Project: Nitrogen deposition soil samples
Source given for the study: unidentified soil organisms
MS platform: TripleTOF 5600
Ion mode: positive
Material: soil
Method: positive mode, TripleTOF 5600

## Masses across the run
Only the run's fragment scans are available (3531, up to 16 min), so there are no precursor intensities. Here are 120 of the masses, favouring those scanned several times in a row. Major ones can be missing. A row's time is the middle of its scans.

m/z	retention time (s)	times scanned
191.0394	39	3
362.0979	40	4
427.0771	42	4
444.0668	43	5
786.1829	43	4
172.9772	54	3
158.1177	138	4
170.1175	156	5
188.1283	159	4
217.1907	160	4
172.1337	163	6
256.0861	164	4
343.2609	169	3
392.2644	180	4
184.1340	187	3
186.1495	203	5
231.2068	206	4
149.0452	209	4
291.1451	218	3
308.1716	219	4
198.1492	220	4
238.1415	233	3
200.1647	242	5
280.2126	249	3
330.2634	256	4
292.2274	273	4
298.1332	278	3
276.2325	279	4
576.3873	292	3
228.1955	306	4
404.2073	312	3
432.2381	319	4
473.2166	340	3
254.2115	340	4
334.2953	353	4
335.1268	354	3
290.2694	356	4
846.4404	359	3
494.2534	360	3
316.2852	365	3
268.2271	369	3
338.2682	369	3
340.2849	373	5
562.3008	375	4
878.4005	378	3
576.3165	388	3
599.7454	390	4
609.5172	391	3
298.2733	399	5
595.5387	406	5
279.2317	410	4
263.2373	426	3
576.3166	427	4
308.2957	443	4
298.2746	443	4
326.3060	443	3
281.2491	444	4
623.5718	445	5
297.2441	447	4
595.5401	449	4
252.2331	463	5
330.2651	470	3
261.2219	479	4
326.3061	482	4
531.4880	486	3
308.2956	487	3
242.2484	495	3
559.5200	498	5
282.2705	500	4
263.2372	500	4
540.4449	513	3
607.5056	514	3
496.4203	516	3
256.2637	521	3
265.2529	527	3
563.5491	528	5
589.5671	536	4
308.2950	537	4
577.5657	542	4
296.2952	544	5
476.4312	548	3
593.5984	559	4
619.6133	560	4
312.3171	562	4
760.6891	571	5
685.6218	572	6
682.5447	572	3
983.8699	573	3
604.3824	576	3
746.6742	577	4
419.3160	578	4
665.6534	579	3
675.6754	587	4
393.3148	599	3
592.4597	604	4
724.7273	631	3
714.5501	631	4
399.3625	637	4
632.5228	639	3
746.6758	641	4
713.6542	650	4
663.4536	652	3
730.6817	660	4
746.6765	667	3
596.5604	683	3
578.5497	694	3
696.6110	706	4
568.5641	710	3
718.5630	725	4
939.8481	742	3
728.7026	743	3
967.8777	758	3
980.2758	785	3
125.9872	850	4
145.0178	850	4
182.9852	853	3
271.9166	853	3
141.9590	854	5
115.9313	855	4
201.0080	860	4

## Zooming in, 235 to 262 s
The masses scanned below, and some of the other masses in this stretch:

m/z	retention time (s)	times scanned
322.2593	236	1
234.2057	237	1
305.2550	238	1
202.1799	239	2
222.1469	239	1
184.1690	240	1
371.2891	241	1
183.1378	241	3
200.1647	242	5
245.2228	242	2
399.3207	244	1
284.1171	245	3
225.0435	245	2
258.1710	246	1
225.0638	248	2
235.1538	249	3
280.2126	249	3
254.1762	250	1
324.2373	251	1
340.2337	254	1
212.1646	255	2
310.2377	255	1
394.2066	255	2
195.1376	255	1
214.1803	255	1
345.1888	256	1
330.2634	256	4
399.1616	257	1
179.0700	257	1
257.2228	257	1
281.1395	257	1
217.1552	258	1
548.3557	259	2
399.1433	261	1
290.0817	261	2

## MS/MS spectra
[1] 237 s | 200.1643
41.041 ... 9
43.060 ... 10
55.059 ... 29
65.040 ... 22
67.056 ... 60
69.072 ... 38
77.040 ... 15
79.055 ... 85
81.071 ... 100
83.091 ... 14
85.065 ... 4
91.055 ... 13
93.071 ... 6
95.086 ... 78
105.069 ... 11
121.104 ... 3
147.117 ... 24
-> Assigned product ions: 147.117 C11H15+, 95.086 C7H11+, 79.055 C6H7+. Ion formula C11H22NO2+; adduct and structure open. Estimated probability 0.98.

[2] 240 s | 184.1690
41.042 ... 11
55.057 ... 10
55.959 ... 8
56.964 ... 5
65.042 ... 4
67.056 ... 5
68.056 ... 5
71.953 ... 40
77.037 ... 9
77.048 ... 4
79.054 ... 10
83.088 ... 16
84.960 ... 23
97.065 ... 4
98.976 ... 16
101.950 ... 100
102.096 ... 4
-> Best ion formula, uncertain: C11H22NO+. This ion alone may not settle the call. Much of the strong signal is not assigned to this ion.

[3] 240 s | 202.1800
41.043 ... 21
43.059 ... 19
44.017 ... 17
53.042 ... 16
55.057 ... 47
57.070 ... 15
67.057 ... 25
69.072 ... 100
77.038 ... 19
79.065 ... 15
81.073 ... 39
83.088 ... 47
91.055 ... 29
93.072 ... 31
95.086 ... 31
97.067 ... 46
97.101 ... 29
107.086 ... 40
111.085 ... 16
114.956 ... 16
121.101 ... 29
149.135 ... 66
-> Ion formula C11H24NO2+; adduct and structure open. This scan alone may not settle the call. Much of the strong signal is not assigned to this ion.

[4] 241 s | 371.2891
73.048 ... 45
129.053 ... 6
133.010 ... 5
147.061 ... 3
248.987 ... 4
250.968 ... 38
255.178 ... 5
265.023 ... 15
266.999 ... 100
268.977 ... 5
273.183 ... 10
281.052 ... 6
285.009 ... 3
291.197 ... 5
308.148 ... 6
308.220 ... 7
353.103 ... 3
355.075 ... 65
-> Reads as siloxane background ion. Estimated probability 0.95.

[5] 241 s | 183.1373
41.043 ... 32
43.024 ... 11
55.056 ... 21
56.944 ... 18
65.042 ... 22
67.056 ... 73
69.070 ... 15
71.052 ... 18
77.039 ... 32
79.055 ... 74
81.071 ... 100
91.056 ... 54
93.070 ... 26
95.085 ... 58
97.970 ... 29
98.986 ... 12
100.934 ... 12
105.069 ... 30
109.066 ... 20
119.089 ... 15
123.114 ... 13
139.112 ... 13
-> Ion C11H19O2+, likely [M+H]+ of C11H18O2; structure open. Estimated probability 0.86.

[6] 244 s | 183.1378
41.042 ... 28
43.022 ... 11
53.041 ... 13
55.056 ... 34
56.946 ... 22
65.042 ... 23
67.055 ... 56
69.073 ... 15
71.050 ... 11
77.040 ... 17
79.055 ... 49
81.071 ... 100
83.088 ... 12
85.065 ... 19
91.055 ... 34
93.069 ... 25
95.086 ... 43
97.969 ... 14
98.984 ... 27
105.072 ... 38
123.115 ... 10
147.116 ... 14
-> Mass differences fit 2 H2O to 147.116. Ion C11H19O2+, likely [M+H]+ of C11H18O2; structure open. Estimated probability 0.86.

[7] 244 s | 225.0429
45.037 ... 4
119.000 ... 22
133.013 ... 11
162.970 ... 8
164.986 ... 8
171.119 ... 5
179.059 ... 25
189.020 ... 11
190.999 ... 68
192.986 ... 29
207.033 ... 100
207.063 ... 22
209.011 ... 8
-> Reads as siloxane background ion. Estimated probability 0.95.

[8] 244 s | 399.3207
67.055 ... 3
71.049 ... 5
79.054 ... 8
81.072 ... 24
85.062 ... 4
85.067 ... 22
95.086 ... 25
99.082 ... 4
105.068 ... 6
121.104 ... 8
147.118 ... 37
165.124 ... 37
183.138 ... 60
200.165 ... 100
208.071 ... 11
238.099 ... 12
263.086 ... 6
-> Ion formula C22H43N2O4+; adduct and structure open. Estimated probability 0.90.

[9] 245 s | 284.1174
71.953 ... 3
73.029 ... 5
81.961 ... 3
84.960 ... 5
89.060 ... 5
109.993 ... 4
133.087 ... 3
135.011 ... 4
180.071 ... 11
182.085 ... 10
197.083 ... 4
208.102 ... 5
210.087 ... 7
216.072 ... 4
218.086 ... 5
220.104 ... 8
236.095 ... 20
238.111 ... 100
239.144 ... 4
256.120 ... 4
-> Mass differences fit CH2O2 to 238.111. By mass alone: 89.060 C4H9O2+. Tentative formulas, best first: C10H22NO6S+ 0.12. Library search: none.

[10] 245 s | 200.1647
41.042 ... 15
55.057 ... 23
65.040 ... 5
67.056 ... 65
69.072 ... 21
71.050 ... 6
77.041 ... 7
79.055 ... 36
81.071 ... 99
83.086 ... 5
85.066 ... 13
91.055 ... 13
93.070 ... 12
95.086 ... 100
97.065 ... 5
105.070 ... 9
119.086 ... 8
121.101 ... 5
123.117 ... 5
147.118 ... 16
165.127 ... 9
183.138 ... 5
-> Elutes with scan 5, and the two masses fit one molecule, C11H18O2, as [M+H]+ there and [M+NH4]+ here. That would make the ion C11H22NO2+.

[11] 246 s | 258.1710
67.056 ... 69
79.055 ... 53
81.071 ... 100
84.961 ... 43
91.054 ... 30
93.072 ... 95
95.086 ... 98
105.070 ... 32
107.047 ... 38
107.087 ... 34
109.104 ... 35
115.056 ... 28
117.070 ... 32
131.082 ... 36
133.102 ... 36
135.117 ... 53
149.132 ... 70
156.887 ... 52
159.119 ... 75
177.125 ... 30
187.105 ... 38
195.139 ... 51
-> Fragment formulas: 149.132 C11H17+, 95.086 C7H11+, 81.071 C6H9+. Best ion formula, uncertain: C13H24NO4+. Much of the strong signal is not assigned to this ion.

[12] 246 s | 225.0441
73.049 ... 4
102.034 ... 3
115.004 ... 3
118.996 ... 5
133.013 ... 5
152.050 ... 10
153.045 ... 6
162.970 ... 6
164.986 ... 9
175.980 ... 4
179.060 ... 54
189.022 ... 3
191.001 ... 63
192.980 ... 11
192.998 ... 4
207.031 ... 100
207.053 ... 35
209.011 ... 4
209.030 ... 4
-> Reads as siloxane background ion. This scan alone may not settle the call. Estimated probability 0.92.

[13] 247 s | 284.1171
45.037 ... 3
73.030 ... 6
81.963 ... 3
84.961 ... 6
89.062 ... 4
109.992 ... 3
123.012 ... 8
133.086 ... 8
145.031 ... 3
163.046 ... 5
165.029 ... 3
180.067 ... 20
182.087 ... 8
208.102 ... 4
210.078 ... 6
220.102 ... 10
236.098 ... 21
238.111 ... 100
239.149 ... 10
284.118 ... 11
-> Mass differences fit CH2O2 to 238.111. By mass alone: 73.030 C3H5O2+. Tentative formulas, best first: C10H22NO6S+ 0.15. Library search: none.

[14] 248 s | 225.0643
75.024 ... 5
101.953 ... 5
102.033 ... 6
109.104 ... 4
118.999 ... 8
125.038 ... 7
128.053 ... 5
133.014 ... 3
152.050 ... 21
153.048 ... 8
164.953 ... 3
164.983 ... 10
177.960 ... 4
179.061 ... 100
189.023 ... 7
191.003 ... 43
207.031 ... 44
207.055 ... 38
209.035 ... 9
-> Mass differences fit H2O to 207.055. Best ion formula, uncertain: C13H9N2O2+. This scan alone may not settle the call. Estimated probability 0.53.
Possible structures for C13H8N2O2 [M+H]+ (probability):
  phenazine-1-carboxylic acid, O=C(O)c1cccc2nc3ccccc3nc12: 0.42
  something else: 0.58

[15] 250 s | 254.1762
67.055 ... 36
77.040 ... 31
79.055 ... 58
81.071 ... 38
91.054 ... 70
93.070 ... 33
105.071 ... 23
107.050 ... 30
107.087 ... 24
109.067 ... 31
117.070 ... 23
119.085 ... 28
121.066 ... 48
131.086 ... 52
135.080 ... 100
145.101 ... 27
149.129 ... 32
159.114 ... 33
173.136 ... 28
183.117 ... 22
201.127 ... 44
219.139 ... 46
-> Mass differences fit H2O + NH3 to 219.139. Best ion formula, uncertain: C14H24NO3+. Estimated probability 0.85.

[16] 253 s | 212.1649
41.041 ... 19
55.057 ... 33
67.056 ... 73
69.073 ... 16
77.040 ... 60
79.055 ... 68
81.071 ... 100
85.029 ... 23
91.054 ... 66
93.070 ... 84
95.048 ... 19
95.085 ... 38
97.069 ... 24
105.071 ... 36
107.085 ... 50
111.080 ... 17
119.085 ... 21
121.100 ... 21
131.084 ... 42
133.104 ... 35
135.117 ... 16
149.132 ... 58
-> Mass differences fit C3H9NO2 to 121.100. Assigned ions: 93.070 C7H9+, 91.054 C7H7+, 79.055 C6H7+, 67.056 C5H7+. Ion formula C12H22NO2+; adduct and structure open. Estimated probability 1.00.

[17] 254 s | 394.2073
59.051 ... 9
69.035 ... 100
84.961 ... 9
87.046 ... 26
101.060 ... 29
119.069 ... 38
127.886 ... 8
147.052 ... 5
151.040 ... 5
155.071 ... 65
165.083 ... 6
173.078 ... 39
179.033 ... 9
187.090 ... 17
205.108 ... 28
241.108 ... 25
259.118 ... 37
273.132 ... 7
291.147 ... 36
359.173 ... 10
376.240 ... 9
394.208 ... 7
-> Assigned ions: 259.118 C12H19O6+, 205.108 C9H17O5+, 155.071 C8H11O3+, 119.069 C5H11O3+, 101.060 C5H9O2+, 69.035 C4H5O+. Ion formula C17H32NO9+; adduct and structure open. Estimated probability 0.97. Class: Carboxylic acids and derivatives.

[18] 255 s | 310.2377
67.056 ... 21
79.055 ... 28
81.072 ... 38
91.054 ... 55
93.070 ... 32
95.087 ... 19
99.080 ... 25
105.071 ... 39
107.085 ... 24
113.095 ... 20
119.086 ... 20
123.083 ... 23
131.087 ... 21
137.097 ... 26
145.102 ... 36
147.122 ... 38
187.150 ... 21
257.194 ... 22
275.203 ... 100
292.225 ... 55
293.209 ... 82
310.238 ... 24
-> Ion formula C18H32NO3+; adduct and structure open. Estimated probability 0.99.

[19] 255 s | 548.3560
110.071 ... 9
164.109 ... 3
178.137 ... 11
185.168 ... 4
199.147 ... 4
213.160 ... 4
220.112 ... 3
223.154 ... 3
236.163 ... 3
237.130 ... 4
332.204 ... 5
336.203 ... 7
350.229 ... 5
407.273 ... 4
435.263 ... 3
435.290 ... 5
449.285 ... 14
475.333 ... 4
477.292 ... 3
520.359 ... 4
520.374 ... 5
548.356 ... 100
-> Mass differences fit CO to 520.359. Best ion formula, uncertain: C27H46N7O5+. This scan alone may not settle the call. Estimated probability 0.74.

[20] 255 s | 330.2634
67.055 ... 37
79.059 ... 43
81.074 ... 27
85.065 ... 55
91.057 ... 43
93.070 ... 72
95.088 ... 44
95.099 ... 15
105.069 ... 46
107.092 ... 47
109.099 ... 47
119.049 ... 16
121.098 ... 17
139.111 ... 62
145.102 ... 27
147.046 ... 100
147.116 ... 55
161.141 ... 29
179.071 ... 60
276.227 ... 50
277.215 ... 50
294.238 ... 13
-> Fragment formulas: 139.111 C9H15O+, 93.070 C7H9+, 85.065 C5H9O+. Ion formula C18H36NO4+; adduct and structure open.

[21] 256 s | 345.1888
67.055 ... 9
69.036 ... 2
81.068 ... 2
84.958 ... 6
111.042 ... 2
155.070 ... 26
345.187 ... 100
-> Ion C15H30NaO7+, likely [M+Na]+ of C15H30O7; structure open. This ion alone may not settle the call. Estimated probability 0.81.

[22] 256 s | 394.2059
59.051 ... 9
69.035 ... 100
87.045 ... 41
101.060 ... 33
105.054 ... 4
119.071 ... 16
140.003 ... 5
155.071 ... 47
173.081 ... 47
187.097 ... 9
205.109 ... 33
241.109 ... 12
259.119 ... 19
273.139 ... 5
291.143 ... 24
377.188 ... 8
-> Ion C17H32NO9+, likely [M+NH4]+ of C17H28O9; structure open. Estimated probability 0.95. Class: Carboxylic acids and derivatives.
Possible structures for C17H28O9 [M+NH4]+ (probability):
  COC(=O)CC(C)OC(=O)CC(C)OC(=O)CC(C)OC(=O)CC(C)O (in silico): 0.18
  something else: 0.82

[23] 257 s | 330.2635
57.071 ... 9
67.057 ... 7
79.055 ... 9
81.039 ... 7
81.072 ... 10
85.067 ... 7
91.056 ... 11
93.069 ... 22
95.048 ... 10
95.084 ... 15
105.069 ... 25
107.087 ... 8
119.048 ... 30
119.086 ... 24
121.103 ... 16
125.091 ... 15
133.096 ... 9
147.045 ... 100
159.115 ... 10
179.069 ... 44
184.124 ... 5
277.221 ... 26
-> Ion formula C18H36NO4+; adduct and structure open.

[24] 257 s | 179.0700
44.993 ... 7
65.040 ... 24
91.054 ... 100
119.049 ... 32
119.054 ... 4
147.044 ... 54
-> Assigned product ions: 147.044 C9H7O2+, 119.049 C8H7O+, 91.054 C7H7+, 65.040 C5H5+. Ion formula C10H11O3+; adduct and structure open. Estimated probability 1.00.

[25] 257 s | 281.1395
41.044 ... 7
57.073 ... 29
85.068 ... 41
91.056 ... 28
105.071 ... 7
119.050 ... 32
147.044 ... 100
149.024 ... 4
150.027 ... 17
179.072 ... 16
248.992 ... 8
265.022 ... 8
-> Fragment formulas: 147.044 C9H7O2+, 119.050 C8H7O+, 91.056 C7H7+. Ion C15H21O5+, likely [M+H]+ of C15H20O5; structure open. Estimated probability 0.98.

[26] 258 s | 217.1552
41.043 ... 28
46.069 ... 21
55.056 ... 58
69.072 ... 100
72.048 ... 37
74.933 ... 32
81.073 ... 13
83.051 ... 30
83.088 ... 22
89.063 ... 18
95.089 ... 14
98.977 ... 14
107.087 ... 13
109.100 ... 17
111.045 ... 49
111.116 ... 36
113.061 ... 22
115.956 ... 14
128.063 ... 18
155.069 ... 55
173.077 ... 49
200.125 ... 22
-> Formula: undetermined. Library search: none.

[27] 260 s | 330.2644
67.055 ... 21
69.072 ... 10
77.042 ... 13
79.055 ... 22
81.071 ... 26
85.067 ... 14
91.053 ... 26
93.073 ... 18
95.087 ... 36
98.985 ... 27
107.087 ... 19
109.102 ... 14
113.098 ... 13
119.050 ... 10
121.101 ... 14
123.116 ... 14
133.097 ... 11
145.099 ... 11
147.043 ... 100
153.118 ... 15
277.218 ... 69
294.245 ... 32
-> Mass differences fit 2 H2O to 294.245. Peaks explained: 277.218 C18H29O2+, 95.087 C7H11+. Ion formula C18H36NO4+; adduct and structure open. Estimated probability 1.00.

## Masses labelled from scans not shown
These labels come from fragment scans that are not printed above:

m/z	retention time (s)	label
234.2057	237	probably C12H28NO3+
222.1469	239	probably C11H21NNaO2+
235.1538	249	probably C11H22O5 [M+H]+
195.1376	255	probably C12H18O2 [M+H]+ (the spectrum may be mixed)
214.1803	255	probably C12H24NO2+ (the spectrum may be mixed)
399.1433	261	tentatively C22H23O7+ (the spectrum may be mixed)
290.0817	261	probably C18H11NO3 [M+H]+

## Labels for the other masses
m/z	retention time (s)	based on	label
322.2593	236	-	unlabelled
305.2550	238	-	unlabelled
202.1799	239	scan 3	probably C11H24NO2+ (the spectrum may be mixed)
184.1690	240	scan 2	tentatively C11H22NO+ (the spectrum may be mixed)
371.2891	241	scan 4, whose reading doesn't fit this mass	unlabelled
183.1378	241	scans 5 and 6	probably C11H18O2 [M+H]+
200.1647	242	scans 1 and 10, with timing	probably [M+NH4]+ of the molecule that gives 183.1378 (C11H18O2)
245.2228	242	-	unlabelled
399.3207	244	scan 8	C22H43N2O4+
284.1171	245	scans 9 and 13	unlabelled
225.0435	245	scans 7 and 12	probably a siloxane background ion
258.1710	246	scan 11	tentatively C13H24NO4+ (the spectrum may be mixed)
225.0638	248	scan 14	tentatively C13H9N2O2+
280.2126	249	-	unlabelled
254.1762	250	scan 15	tentatively C14H24NO3+
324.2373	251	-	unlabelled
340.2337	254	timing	probably [M+NH4]+ of the molecule that gives 345.1888 (C15H30O7)
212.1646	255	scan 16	C12H22NO2+
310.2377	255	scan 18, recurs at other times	C18H32NO3+ (perhaps background, or a peak's tail)
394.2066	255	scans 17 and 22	probably C17H28O9 [M+NH4]+
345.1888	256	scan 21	probably C15H30O7 [M+Na]+
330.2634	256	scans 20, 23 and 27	probably C18H36NO4+
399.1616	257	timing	probably [M+Na]+ of the molecule that gives 394.2066 (C17H28O9)
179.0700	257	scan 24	C10H11O3+
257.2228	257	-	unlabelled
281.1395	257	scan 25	probably C15H20O5 [M+H]+
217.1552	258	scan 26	unlabelled
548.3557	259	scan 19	tentatively C27H46N7O5+

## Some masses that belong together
- At 241 s, 2 masses probably come from one molecule, C11H18O2: 183.1378 [M+H]+ and 200.1647 [M+NH4]+.
- At 255 s, 2 masses probably come from one molecule, C17H28O9: 394.2066 [M+NH4]+ and 399.1616 [M+Na]+.
- At 256 s, 2 masses probably come from one molecule, C15H30O7: 345.1888 [M+Na]+ and 340.2337 [M+NH4]+.